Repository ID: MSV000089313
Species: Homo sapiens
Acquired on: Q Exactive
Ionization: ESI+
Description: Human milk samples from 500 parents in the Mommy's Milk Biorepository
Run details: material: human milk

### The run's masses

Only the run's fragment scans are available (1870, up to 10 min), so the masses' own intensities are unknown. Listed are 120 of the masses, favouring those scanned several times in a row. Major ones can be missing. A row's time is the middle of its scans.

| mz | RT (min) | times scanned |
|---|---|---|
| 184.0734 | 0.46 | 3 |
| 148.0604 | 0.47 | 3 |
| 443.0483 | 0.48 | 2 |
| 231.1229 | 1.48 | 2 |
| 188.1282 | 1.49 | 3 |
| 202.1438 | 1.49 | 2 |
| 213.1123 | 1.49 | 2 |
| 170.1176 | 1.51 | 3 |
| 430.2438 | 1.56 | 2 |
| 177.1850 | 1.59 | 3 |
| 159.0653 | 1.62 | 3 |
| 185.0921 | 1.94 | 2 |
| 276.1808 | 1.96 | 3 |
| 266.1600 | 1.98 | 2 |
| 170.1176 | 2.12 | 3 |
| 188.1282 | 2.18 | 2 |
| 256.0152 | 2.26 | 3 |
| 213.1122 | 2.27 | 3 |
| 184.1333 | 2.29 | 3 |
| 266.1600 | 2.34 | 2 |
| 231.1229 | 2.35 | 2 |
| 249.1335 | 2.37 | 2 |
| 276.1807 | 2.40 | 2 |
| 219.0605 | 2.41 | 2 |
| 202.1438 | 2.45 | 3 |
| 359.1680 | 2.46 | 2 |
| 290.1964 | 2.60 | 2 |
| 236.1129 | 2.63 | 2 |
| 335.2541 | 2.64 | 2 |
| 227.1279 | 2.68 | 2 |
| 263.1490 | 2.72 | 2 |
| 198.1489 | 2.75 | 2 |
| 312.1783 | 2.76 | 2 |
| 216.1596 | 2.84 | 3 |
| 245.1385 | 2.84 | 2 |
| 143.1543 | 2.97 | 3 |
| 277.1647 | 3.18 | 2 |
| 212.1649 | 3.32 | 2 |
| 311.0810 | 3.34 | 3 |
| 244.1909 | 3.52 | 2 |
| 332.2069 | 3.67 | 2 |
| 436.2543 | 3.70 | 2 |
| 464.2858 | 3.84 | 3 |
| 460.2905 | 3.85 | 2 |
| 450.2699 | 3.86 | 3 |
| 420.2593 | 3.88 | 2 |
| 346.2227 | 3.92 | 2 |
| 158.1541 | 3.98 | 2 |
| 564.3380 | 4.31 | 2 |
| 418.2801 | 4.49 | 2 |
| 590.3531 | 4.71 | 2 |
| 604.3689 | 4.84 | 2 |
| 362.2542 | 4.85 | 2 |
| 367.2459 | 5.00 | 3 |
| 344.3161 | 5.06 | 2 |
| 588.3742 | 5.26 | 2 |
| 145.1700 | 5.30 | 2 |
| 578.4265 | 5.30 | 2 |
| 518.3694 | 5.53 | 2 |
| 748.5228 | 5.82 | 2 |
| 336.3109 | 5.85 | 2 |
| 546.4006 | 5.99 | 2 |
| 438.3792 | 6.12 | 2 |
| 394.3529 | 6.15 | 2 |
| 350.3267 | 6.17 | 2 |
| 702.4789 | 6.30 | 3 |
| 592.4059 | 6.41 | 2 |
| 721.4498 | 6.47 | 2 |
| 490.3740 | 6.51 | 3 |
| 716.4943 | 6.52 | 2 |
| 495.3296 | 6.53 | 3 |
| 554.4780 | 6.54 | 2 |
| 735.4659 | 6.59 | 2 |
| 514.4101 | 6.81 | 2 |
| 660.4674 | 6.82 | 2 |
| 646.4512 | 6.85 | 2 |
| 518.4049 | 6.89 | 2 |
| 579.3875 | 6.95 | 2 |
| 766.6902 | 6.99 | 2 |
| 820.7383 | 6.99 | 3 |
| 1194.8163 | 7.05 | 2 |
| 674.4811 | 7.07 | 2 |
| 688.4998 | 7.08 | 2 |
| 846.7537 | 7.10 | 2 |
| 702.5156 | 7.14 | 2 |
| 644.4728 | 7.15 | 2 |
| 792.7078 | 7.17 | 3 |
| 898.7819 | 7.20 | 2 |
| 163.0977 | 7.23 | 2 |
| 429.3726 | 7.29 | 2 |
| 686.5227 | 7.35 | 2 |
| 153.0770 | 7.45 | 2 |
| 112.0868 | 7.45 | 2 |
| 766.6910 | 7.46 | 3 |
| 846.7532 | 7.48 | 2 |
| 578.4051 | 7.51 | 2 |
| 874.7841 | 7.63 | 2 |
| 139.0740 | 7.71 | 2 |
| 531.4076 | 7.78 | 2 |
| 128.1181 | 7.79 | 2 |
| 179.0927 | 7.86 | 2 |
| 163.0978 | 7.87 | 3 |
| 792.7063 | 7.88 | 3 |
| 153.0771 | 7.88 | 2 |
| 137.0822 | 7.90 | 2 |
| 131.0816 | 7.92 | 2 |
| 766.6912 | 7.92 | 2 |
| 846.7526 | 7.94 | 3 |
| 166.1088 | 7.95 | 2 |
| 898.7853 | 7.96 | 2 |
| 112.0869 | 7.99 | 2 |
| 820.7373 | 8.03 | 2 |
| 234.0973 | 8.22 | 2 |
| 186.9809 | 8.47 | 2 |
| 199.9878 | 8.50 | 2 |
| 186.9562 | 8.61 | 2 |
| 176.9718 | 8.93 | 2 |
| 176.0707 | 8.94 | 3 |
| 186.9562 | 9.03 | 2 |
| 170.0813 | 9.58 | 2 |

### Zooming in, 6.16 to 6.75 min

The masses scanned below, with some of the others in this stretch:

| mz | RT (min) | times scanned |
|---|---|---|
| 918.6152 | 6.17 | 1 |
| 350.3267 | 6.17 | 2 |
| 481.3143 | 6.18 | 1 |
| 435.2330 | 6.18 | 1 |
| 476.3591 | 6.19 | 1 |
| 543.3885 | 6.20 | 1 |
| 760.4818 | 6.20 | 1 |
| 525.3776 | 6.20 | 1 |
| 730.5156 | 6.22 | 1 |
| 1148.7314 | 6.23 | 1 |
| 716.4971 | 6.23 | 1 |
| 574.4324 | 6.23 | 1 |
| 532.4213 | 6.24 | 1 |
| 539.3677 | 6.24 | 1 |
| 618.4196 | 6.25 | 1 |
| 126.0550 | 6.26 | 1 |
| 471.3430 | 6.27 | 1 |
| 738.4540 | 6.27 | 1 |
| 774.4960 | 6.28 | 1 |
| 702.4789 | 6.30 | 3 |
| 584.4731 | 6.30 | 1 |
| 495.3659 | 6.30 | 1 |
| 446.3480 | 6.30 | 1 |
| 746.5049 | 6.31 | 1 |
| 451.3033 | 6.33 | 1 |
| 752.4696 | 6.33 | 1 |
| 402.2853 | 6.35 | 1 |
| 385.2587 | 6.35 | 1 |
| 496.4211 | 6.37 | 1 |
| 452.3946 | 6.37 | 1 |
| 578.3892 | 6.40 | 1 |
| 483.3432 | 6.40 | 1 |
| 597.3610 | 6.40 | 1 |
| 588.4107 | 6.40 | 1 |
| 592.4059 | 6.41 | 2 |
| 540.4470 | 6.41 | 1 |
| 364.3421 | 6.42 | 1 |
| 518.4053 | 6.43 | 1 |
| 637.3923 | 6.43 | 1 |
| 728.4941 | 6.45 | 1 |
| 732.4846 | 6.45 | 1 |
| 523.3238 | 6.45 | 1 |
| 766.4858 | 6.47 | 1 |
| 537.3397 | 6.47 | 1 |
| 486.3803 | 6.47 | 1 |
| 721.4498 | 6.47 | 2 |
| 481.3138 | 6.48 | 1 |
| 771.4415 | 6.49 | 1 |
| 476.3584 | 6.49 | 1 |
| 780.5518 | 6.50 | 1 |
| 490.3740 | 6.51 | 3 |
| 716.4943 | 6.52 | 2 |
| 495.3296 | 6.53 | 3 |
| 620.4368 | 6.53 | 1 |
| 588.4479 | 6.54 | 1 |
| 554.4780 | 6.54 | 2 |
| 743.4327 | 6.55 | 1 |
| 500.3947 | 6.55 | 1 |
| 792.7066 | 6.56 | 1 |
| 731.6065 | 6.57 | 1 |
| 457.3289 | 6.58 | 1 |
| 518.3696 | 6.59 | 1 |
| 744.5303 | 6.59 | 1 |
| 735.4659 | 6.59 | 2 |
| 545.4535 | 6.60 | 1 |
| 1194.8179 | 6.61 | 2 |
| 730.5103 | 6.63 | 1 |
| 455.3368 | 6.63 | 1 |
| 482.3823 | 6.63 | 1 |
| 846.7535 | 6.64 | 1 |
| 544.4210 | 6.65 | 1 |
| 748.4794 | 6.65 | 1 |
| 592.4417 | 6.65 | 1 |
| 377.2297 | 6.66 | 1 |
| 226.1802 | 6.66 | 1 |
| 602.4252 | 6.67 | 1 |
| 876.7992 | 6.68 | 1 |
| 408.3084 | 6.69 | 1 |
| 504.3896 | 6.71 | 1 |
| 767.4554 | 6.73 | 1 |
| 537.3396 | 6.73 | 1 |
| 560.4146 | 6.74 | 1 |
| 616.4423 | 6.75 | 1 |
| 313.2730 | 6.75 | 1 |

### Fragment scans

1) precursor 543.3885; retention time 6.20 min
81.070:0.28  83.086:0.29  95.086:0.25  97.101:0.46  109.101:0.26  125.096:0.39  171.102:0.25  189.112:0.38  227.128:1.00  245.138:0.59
Ion C30H55O8+, likely [M+H]+ of C30H54O8; structure open.
Peak formulas, by exact mass: m/z 81.070 C6H9+; m/z 83.086 C6H11+; m/z 95.086 C7H11+; m/z 97.101 C7H13+; m/z 109.101 C8H13+; m/z 125.096 C8H13O+; m/z 171.102 C9H15O3+; m/z 189.112 C9H17O4+; m/z 227.128 C12H19O4+; m/z 245.138 C12H21O5+

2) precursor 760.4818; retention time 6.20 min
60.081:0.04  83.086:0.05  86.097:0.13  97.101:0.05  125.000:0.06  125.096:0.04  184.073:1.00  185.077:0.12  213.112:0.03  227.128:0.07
Fragments with one fitting formula: 97.101 C7H13+, 86.097 C5H12N+.

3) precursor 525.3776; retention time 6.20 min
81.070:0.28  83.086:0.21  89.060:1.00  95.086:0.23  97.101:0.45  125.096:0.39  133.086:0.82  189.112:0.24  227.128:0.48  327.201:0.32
Elutes with scan 1, and the two masses fit one molecule, C30H54O8, as [M+H]+ there and [M+H-H2O]+ here. So this ion is probably C30H53O7+.
Peak formulas, by exact mass: m/z 81.070 C6H9+; m/z 83.086 C6H11+; m/z 95.086 C7H11+; m/z 97.101 C7H13+; m/z 125.096 C8H13O+; m/z 189.112 C9H17O4+; m/z 227.128 C12H19O4+

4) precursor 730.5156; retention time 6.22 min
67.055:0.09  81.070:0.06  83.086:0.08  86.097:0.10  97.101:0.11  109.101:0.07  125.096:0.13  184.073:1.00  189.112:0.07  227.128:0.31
Fragments with one fitting formula: 125.096 C8H13O+, 109.101 C8H13+, 97.101 C7H13+, 86.097 C5H12N+, 83.086 C6H11+, 81.070 C6H9+, 67.055 C5H7+. Formula candidates: C45H68N3O5+, score 0.14.

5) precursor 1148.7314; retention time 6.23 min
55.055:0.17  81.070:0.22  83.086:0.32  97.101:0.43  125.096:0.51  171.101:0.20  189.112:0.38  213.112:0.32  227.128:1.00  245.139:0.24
Fragments with one fitting formula: 171.101 C9H15O3+, 125.096 C8H13O+, 97.101 C7H13+, 83.086 C6H11+, 81.070 C6H9+, 55.055 C4H7+.

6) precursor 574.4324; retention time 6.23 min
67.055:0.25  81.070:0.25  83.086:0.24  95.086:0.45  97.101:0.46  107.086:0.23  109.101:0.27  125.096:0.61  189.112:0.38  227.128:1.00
Formula candidates: C31H60NO8+, score 0.51. If C31H60NO8+: assigned ions: 227.128 C12H19O4+, 189.112 C9H17O4+, 125.096 C8H13O+, 109.101 C8H13+, 107.086 C8H11+, 97.101 C7H13+, 95.086 C7H11+, 83.086 C6H11+, 81.070 C6H9+, 67.055 C5H7+.

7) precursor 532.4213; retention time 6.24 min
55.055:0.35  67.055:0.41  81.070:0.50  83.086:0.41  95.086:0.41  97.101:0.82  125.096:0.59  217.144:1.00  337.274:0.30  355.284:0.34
Formula candidates: C29H58NO7+, score 0.85. If C29H58NO7+: peaks explained: 355.284 C21H39O4+, 217.144 C11H21O4+, 125.096 C8H13O+, 97.101 C7H13+, 95.086 C7H11+, 83.086 C6H11+, 81.070 C6H9+, 67.055 C5H7+, 55.055 C4H7+.

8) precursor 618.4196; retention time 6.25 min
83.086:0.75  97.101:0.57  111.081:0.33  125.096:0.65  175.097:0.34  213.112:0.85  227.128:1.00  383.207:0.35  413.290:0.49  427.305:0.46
Fragments with one fitting formula: 125.096 C8H13O+, 111.081 C7H11O+, 97.101 C7H13+, 83.086 C6H11+.

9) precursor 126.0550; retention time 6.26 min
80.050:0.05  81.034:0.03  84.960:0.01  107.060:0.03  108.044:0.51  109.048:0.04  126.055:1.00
Ion C6H8NO2+, likely [M+H]+ of C6H7NO2; structure open.
Possible structures for C6H7NO2 [M+H]+ (probability): 4-aminobenzene-1,3-diol, Nc1ccc(O)cc1O: 0.11; 4-Aminocatechol, Nc1ccc(O)c(O)c1: 0.11; 3-aminobenzene-1,2-diol, Nc1cccc(O)c1O: 0.07; 2-aminobenzene-1,3-diol, Nc1c(O)cccc1O: 0.05; aminohydroquinone, Nc1cc(O)ccc1O: 0.04; something else: 0.62
Peak formulas, by exact mass: m/z 80.050 C5H6N+ (loss of CH2O2); m/z 81.034 C5H5O+ (loss of CH3NO); m/z 108.044 C6H6NO+ (loss of H2O); m/z 126.055 precursor

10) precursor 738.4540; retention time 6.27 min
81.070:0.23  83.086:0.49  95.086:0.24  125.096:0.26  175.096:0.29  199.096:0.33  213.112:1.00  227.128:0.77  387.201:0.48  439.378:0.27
Fragments with one fitting formula: 125.096 C8H13O+, 95.086 C7H11+, 83.086 C6H11+, 81.070 C6H9+. Formula candidates: C36H69NO12P+, score 0.33; C41H65NNaO9+, score 0.09.

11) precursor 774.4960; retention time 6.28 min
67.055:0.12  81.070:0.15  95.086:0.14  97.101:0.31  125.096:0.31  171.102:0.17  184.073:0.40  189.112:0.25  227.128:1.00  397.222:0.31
Fragments with one fitting formula: 171.102 C9H15O3+, 125.096 C8H13O+, 97.101 C7H13+, 95.086 C7H11+, 81.070 C6H9+, 67.055 C5H7+.

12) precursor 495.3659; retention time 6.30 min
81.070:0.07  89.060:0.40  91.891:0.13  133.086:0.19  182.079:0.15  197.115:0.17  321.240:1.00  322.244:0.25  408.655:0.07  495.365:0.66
Fragments with one fitting formula: 133.086 C6H13O3+, 89.060 C4H9O2+, 81.070 C6H9+. Possible markers: 133.086 (polyethylene glycol unit), 89.060 (polyethylene glycol unit). Formula candidates: C27H52NaO6+, score 0.15.

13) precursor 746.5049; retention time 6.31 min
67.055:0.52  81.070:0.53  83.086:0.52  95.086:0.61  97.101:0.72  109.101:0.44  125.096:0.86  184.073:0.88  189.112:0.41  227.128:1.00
Fragments with one fitting formula: 125.096 C8H13O+, 109.101 C8H13+, 97.101 C7H13+, 95.086 C7H11+, 83.086 C6H11+, 81.070 C6H9+, 67.055 C5H7+.

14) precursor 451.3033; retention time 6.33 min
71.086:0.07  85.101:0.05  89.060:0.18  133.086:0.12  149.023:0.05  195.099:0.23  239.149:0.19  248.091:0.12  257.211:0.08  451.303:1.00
Ion C24H44NaO6+, likely [M+Na]+ of C24H44O6; structure open.
Peak formulas, by exact mass: m/z 71.086 C5H11+; m/z 85.101 C6H13+; m/z 149.023 C8H5O3+; m/z 195.099 C9H16NaO3+; m/z 239.149 C10H23O6+; m/z 257.211 C15H29O3+ (loss of C9H15NaO3); m/z 451.303 precursor

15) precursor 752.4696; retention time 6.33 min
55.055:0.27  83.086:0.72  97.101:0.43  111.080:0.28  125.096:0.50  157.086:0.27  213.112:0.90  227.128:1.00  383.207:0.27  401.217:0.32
Fragments with one fitting formula: 157.086 C8H13O3+, 125.096 C8H13O+, 111.080 C7H11O+, 97.101 C7H13+, 83.086 C6H11+, 55.055 C4H7+. Formula candidates: C39H66N3O11+, score 0.42; C37H71NO12P+, score 0.26.

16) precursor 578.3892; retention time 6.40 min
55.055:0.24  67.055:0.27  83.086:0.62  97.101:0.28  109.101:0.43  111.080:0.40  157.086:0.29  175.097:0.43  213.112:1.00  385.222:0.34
Fragments with one fitting formula: 157.086 C8H13O3+, 111.080 C7H11O+, 109.101 C8H13+, 97.101 C7H13+, 83.086 C6H11+, 67.055 C5H7+, 55.055 C4H7+. Formula candidates: C29H56NO10+, score 0.49.

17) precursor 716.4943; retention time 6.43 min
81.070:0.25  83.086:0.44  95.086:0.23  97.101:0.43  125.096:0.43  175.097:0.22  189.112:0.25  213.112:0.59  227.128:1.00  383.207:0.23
Ion C38H70NO11+, likely [M+NH4]+ of C38H66O11; structure open.
Peak formulas, by exact mass: m/z 81.070 C6H9+; m/z 83.086 C6H11+; m/z 95.086 C7H11+; m/z 97.101 C7H13+; m/z 125.096 C8H13O+; m/z 175.097 C8H15O4+; m/z 189.112 C9H17O4+; m/z 213.112 C11H17O4+; m/z 227.128 C12H19O4+; m/z 383.207 C20H31O7+

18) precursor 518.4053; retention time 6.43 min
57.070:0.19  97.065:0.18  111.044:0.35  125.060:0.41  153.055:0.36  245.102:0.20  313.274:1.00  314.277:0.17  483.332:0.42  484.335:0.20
Best ion formula, uncertain: C28H56NO7+.
Peak formulas, by exact mass: m/z 57.070 C4H9+; m/z 97.065 C6H9O+; m/z 111.044 C6H7O2+; m/z 125.060 C7H9O2+; m/z 153.055 C8H9O3+; m/z 245.102 C11H17O6+; m/z 313.274 C19H37O3+

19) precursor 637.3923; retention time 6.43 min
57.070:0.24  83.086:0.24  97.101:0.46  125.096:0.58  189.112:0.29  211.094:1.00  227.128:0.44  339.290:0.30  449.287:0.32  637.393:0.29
Best ion formula, uncertain: C33H58NaO10+.
Peak formulas, by exact mass: m/z 57.070 C4H9+; m/z 83.086 C6H11+; m/z 97.101 C7H13+; m/z 125.096 C8H13O+; m/z 189.112 C9H17O4+; m/z 211.094 C9H16NaO4+; m/z 227.128 C12H19O4+; m/z 339.290 C21H39O3+; m/z 449.287 C24H42NaO6+ (loss of C9H16O4); m/z 637.393 precursor

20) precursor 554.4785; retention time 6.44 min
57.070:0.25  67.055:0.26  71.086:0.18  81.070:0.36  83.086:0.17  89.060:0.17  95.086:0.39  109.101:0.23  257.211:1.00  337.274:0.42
[M+NH4]+ of DG 12:0_18:2, C33H60O5 (rule-based lipid annotation).
Peak formulas, by exact mass: m/z 57.070 C4H9+; m/z 67.055 C5H7+; m/z 71.086 C5H11+; m/z 81.070 C6H9+; m/z 83.086 C6H11+; m/z 95.086 C7H11+; m/z 109.101 C8H13+; m/z 257.211 C15H29O3+; m/z 337.274 C21H37O3+

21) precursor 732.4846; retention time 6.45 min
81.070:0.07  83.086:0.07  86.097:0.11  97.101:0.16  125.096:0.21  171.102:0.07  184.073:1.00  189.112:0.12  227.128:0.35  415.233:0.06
Fragments with one fitting formula: 171.102 C9H15O3+, 125.096 C8H13O+, 97.101 C7H13+, 86.097 C5H12N+, 83.086 C6H11+, 81.070 C6H9+.

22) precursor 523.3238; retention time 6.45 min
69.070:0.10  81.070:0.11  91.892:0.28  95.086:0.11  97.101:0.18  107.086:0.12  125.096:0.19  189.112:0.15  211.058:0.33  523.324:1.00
Fragments with one fitting formula: 125.096 C8H13O+, 107.086 C8H11+, 97.101 C7H13+, 95.086 C7H11+, 81.070 C6H9+, 69.070 C5H9+.

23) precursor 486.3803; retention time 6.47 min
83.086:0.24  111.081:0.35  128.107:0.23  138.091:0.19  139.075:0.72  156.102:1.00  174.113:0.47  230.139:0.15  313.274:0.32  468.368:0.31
Ion C27H52NO6+, likely [M+H]+ of C27H51NO6; structure open. Class: Glycerolipids.
Peak formulas, by exact mass: m/z 83.086 C6H11+; m/z 111.081 C7H11O+; m/z 128.107 C7H14NO+; m/z 138.091 C8H12NO+; m/z 139.075 C8H11O2+; m/z 156.102 C8H14NO2+; m/z 174.113 C8H16NO3+; m/z 230.139 C11H20NO4+; m/z 313.274 C19H37O3+ (loss of C8H15NO3); m/z 468.368 C27H50NO5+ (loss of H2O)

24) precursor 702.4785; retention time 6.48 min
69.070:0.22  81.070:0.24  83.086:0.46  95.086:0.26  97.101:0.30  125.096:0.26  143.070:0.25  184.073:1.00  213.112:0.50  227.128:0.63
Fragments with one fitting formula: 143.070 C7H11O3+, 125.096 C8H13O+, 97.101 C7H13+, 95.086 C7H11+, 83.086 C6H11+, 81.070 C6H9+, 69.070 C5H9+.

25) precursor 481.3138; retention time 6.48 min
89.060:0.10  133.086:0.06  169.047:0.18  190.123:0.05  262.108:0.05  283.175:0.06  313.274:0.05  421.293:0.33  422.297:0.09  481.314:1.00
Ion C25H46NaO7+, likely [M+Na]+ of C25H46O7; structure open. Another ion of the same compound would help confirm this.
Peak formulas, by exact mass: m/z 169.047 C6H10NaO4+; m/z 283.175 C12H27O7+ (loss of C13H19Na); m/z 313.274 C19H37O3+ (loss of C6H9NaO4); m/z 421.293 C23H42NaO5+ (loss of C2H4O2); m/z 481.314 precursor

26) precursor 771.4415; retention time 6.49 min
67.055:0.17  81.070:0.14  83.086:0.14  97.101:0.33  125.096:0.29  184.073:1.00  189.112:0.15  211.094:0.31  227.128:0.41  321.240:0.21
Fragments with one fitting formula: 125.096 C8H13O+, 97.101 C7H13+, 83.086 C6H11+, 81.070 C6H9+, 67.055 C5H7+.

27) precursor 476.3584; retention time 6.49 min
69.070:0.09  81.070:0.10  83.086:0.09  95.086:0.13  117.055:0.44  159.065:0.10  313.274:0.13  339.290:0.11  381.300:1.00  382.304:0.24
Comes out with scan 25, and the two masses fit one molecule, C25H46O7, as [M+Na]+ there and [M+NH4]+ here. The ion is then C25H50NO7+.
Possible structures for C25H46O7 [M+NH4]+ (probability): CCCCCCCCCCCCCCCC(CC(=O)OC(CO)COC(C)=O)OC(C)=O: 0.10; something else: 0.90
Peak formulas, by exact mass: m/z 69.070 C5H9+; m/z 81.070 C6H9+; m/z 83.086 C6H11+; m/z 95.086 C7H11+; m/z 117.055 C5H9O3+; m/z 159.065 C7H11O4+; m/z 313.274 C19H37O3+ (loss of C6H13NO4); m/z 339.290 C21H39O3+ (loss of C4H11NO4); m/z 381.300 C23H41O4+

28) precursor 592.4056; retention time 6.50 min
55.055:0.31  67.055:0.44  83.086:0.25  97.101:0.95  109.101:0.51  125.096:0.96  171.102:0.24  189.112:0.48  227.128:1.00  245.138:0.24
Ion C30H58NO10+, likely [M+NH4]+ of C30H54O10; structure open.
Peak formulas, by exact mass: m/z 55.055 C4H7+; m/z 67.055 C5H7+; m/z 83.086 C6H11+; m/z 97.101 C7H13+; m/z 109.101 C8H13+; m/z 125.096 C8H13O+; m/z 171.102 C9H15O3+; m/z 189.112 C9H17O4+; m/z 227.128 C12H19O4+; m/z 245.138 C12H21O5+

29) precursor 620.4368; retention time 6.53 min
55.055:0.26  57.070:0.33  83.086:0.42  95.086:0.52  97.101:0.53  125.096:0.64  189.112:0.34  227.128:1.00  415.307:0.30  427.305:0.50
Best ion formula, uncertain: C32H62NO10+.
Peak formulas, by exact mass: m/z 55.055 C4H7+; m/z 57.070 C4H9+; m/z 83.086 C6H11+; m/z 95.086 C7H11+; m/z 97.101 C7H13+; m/z 125.096 C8H13O+; m/z 189.112 C9H17O4+; m/z 227.128 C12H19O4+; m/z 415.307 C23H43O6+; m/z 427.305 C24H43O6+ (loss of C8H19NO4)

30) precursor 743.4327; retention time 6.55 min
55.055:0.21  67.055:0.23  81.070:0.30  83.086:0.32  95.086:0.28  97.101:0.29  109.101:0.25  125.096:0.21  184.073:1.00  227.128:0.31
Appears at about the same time as scan 17, and the two masses fit one molecule, C38H66O11, as [M+NH4]+ there and [M+2Na-H]+ here. Without that clue: Fragments with one fitting formula: 125.096 C8H13O+, 109.101 C8H13+, 97.101 C7H13+, 95.086 C7H11+, 83.086 C6H11+, 81.070 C6H9+, 67.055 C5H7+, 55.055 C4H7+.

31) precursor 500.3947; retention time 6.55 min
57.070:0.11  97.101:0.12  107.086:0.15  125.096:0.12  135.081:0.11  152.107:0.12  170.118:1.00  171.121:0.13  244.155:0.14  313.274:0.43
Ion C28H54NO6+, likely [M+H]+ of C28H53NO6; structure open.
Peak formulas, by exact mass: m/z 57.070 C4H9+; m/z 97.101 C7H13+; m/z 107.086 C8H11+; m/z 125.096 C8H13O+; m/z 135.081 C9H11O+; m/z 152.107 C9H14NO+; m/z 170.118 C9H16NO2+; m/z 244.155 C12H22NO4+; m/z 313.274 C19H37O3+ (loss of C9H17NO3)

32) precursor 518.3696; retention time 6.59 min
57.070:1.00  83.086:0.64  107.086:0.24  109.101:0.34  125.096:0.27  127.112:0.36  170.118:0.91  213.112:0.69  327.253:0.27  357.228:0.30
Best ion formula, uncertain: C27H52NO8+.
Possible structures for C27H48O8 [M+NH4]+ (probability): 2,3-diacetyloxypropyl 12-acetyloxyoctadecanoate, CCCCCCC(CCCCCCCCCCC(=O)OCC(COC(C)=O)OC(C)=O)OC(C)=O: 0.07; something else: 0.93
Peak formulas, by exact mass: m/z 57.070 C4H9+; m/z 83.086 C6H11+; m/z 107.086 C8H11+; m/z 109.101 C8H13+; m/z 125.096 C8H13O+; m/z 127.112 C8H15O+; m/z 170.118 C9H16NO2+; m/z 213.112 C11H17O4+; m/z 327.253 C19H35O4+ (loss of C8H17NO4); m/z 357.228 C19H33O6+ (loss of C8H19NO2)

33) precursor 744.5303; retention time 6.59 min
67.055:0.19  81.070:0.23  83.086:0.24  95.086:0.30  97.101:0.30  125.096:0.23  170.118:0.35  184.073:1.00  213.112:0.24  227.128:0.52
Fragments with one fitting formula: 170.118 C9H16NO2+, 125.096 C8H13O+, 97.101 C7H13+, 95.086 C7H11+, 83.086 C6H11+, 81.070 C6H9+, 67.055 C5H7+. Formula candidates: C44H75NO6P+, score 0.14.

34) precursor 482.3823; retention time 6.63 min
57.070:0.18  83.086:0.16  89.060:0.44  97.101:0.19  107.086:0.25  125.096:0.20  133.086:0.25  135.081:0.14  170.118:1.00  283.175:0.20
Comes out with scan 31, and the two masses fit one molecule, C28H53NO6, as [M+H]+ there and [M+H-H2O]+ here. From this scan alone: Fragments with one fitting formula: 170.118 C9H16NO2+, 135.081 C9H11O+, 133.086 C6H13O3+, 125.096 C8H13O+, 107.086 C8H11+, 97.101 C7H13+, 89.060 C4H9O2+, 83.086 C6H11+, 57.070 C4H9+. Possible markers: 133.086 (polyethylene glycol unit), 89.060 (polyethylene glycol unit).

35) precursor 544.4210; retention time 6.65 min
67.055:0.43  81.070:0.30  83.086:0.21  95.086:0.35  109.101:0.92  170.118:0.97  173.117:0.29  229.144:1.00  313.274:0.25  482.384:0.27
The ion is C30H58NO7+.
Peak formulas, by exact mass: m/z 67.055 C5H7+; m/z 81.070 C6H9+; m/z 83.086 C6H11+; m/z 95.086 C7H11+; m/z 109.101 C8H13+; m/z 170.118 C9H16NO2+; m/z 173.117 C9H17O3+; m/z 229.144 C12H21O4+; m/z 313.274 C19H37O3+; m/z 482.384 C28H52NO5+ (loss of C2H6O2)

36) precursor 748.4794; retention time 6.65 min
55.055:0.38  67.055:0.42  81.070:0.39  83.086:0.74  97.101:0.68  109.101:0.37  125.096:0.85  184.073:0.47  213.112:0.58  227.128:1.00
Fragments with one fitting formula: 125.096 C8H13O+, 109.101 C8H13+, 97.101 C7H13+, 83.086 C6H11+, 81.070 C6H9+, 67.055 C5H7+, 55.055 C4H7+. Formula candidates: C45H66NO8+, score 0.43.

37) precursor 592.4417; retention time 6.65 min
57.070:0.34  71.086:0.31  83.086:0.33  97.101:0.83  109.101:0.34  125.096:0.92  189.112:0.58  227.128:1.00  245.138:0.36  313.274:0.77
Best ion formula, uncertain: C31H62NO9+. Another ion of the same compound would help confirm this.
Peak formulas, by exact mass: m/z 57.070 C4H9+; m/z 71.086 C5H11+; m/z 83.086 C6H11+; m/z 97.101 C7H13+; m/z 109.101 C8H13+; m/z 125.096 C8H13O+; m/z 189.112 C9H17O4+; m/z 227.128 C12H19O4+; m/z 245.138 C12H21O5+; m/z 313.274 C19H37O3+

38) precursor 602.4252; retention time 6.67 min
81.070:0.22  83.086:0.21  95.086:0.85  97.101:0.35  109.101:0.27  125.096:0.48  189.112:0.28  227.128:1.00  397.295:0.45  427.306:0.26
Fragments with one fitting formula: 125.096 C8H13O+, 109.101 C8H13+, 97.101 C7H13+, 95.086 C7H11+, 83.086 C6H11+, 81.070 C6H9+. Formula candidates: C32H60NO9+, score 0.36.

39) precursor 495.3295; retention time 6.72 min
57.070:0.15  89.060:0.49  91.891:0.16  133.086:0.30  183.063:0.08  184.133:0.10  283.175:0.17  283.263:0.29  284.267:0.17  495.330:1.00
Best ion formula, uncertain: C26H48NaO7+.
Peak formulas, by exact mass: m/z 57.070 C4H9+; m/z 183.063 C7H12NaO4+; m/z 283.175 C12H27O7+; m/z 283.263 C18H35O2+; m/z 495.330 precursor

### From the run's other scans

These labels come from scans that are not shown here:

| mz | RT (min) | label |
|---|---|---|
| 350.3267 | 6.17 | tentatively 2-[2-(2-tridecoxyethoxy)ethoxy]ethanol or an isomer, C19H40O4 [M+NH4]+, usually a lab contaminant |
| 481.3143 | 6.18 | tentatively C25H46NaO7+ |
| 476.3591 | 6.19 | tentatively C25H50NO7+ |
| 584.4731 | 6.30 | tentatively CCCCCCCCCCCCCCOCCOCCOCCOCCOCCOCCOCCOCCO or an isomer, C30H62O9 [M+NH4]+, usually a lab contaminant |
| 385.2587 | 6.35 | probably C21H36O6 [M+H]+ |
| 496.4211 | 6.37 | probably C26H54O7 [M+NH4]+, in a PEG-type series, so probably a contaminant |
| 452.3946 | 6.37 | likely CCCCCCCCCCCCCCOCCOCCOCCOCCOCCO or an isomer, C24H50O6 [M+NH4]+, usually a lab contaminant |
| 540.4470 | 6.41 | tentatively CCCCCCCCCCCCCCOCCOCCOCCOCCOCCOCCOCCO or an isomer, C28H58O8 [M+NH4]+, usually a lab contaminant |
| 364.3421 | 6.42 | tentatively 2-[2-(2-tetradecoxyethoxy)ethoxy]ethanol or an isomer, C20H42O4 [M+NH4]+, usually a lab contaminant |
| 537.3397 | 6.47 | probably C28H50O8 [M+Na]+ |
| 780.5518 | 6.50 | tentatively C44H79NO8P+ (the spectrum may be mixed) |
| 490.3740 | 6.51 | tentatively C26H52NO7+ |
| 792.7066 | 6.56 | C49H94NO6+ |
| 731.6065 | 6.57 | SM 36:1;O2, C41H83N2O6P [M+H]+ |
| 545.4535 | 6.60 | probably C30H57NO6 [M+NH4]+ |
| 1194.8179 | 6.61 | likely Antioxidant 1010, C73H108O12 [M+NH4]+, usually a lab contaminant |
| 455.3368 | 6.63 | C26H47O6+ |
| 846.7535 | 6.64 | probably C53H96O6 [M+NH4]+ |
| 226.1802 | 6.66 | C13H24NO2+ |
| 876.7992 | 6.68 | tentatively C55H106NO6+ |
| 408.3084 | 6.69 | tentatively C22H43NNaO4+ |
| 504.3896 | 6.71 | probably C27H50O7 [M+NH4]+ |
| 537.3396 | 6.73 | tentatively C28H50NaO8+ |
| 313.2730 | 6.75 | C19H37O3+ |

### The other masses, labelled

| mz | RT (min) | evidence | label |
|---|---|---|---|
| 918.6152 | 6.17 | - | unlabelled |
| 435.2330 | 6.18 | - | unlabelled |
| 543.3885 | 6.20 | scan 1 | probably C30H54O8 [M+H]+ |
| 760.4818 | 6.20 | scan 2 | unlabelled |
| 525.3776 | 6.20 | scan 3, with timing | probably [M+H-H2O]+ of the molecule that gives 543.3885 (C30H54O8) |
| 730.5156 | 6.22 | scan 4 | unlabelled |
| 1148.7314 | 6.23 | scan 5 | unlabelled |
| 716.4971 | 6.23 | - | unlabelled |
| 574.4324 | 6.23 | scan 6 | unlabelled |
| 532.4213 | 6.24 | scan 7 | unlabelled |
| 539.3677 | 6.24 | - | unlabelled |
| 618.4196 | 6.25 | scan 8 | unlabelled |
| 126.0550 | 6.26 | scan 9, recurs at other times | probably C6H7NO2 [M+H]+ (perhaps background, or a peak's tail) |
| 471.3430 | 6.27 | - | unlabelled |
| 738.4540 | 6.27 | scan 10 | unlabelled |
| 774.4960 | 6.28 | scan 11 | unlabelled |
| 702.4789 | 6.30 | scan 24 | unlabelled |
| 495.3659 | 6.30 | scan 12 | unlabelled |
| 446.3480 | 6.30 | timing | probably [M+NH4]+ of the molecule that gives 451.3033 (C24H44O6) |
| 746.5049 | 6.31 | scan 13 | unlabelled |
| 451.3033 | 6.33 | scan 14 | probably C24H44O6 [M+Na]+ |
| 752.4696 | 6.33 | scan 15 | unlabelled |
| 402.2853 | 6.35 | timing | probably [M+NH4]+ of the molecule that gives 385.2587 (C21H36O6) |
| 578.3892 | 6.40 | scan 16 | unlabelled |
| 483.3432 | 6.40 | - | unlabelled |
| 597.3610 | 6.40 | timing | probably [M+Na]+ of the molecule that gives 592.4059 (C30H54O10) |
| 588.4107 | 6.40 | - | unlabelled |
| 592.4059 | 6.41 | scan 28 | probably C30H54O10 [M+NH4]+ |
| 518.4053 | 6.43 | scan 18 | tentatively C28H56NO7+ |
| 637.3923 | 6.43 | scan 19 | tentatively C33H58NaO10+ |
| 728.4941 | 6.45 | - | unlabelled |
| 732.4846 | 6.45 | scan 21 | unlabelled |
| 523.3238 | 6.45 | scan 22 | unlabelled |
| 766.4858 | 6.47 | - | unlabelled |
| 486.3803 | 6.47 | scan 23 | probably C27H51NO6 [M+H]+ |
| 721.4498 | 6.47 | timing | probably [M+Na]+ of the molecule that gives 716.4943 (C38H66O11) |
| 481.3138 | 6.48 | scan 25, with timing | probably [M+Na]+ of the molecule that gives 476.3584 (C25H46O7) |
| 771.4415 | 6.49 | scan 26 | unlabelled |
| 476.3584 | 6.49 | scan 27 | probably C25H46O7 [M+NH4]+ |
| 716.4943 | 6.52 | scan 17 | probably C38H66O11 [M+NH4]+ |
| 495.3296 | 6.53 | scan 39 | tentatively C26H48NaO7+ |
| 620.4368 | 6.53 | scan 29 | tentatively C32H62NO10+ |
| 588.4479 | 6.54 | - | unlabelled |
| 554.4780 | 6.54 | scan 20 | DG 12:0_18:2, C33H60O5 [M+NH4]+ |
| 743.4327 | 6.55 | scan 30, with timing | probably [M+2Na-H]+ of the molecule that gives 716.4943 (C38H66O11) |
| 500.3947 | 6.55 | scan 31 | probably C28H53NO6 [M+H]+ |
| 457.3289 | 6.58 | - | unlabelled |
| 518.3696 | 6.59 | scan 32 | tentatively C27H52NO8+ |
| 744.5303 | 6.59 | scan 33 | unlabelled |
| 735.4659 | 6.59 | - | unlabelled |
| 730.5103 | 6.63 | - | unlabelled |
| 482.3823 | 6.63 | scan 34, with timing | probably [M+H-H2O]+ of the molecule that gives 500.3947 (C28H53NO6) |
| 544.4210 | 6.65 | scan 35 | C30H58NO7+ |
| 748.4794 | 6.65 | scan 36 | unlabelled |
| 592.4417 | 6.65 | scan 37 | tentatively C31H62NO9+ |
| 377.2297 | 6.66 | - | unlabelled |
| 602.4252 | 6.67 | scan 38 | unlabelled |
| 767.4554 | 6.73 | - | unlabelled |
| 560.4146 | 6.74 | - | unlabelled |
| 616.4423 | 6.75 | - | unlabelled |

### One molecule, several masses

- At 6.20 min, 2 masses probably come from one molecule, C30H54O8: 543.3885 [M+H]+ and 525.3776 [M+H-H2O]+.
- At 6.33 min, 2 masses probably come from one molecule, C24H44O6: 451.3033 [M+Na]+ and 446.3480 [M+NH4]+.
- At 6.35 min, 2 masses probably come from one molecule, C21H36O6: 385.2587 [M+H]+ and 402.2853 [M+NH4]+.
- At 6.41 min, 2 masses probably come from one molecule, C30H54O10: 592.4059 [M+NH4]+ and 597.3610 [M+Na]+.
- At 6.49 min, 2 masses probably come from one molecule, C25H46O7: 476.3584 [M+NH4]+ and 481.3138 [M+Na]+.
- At 6.52 min, 3 masses probably come from one molecule, C38H66O11: 716.4943 [M+NH4]+, 721.4498 [M+Na]+ and 743.4327 [M+2Na-H]+.
- At 6.55 min, 2 masses probably come from one molecule, C28H53NO6: 500.3947 [M+H]+ and 482.3823 [M+H-H2O]+.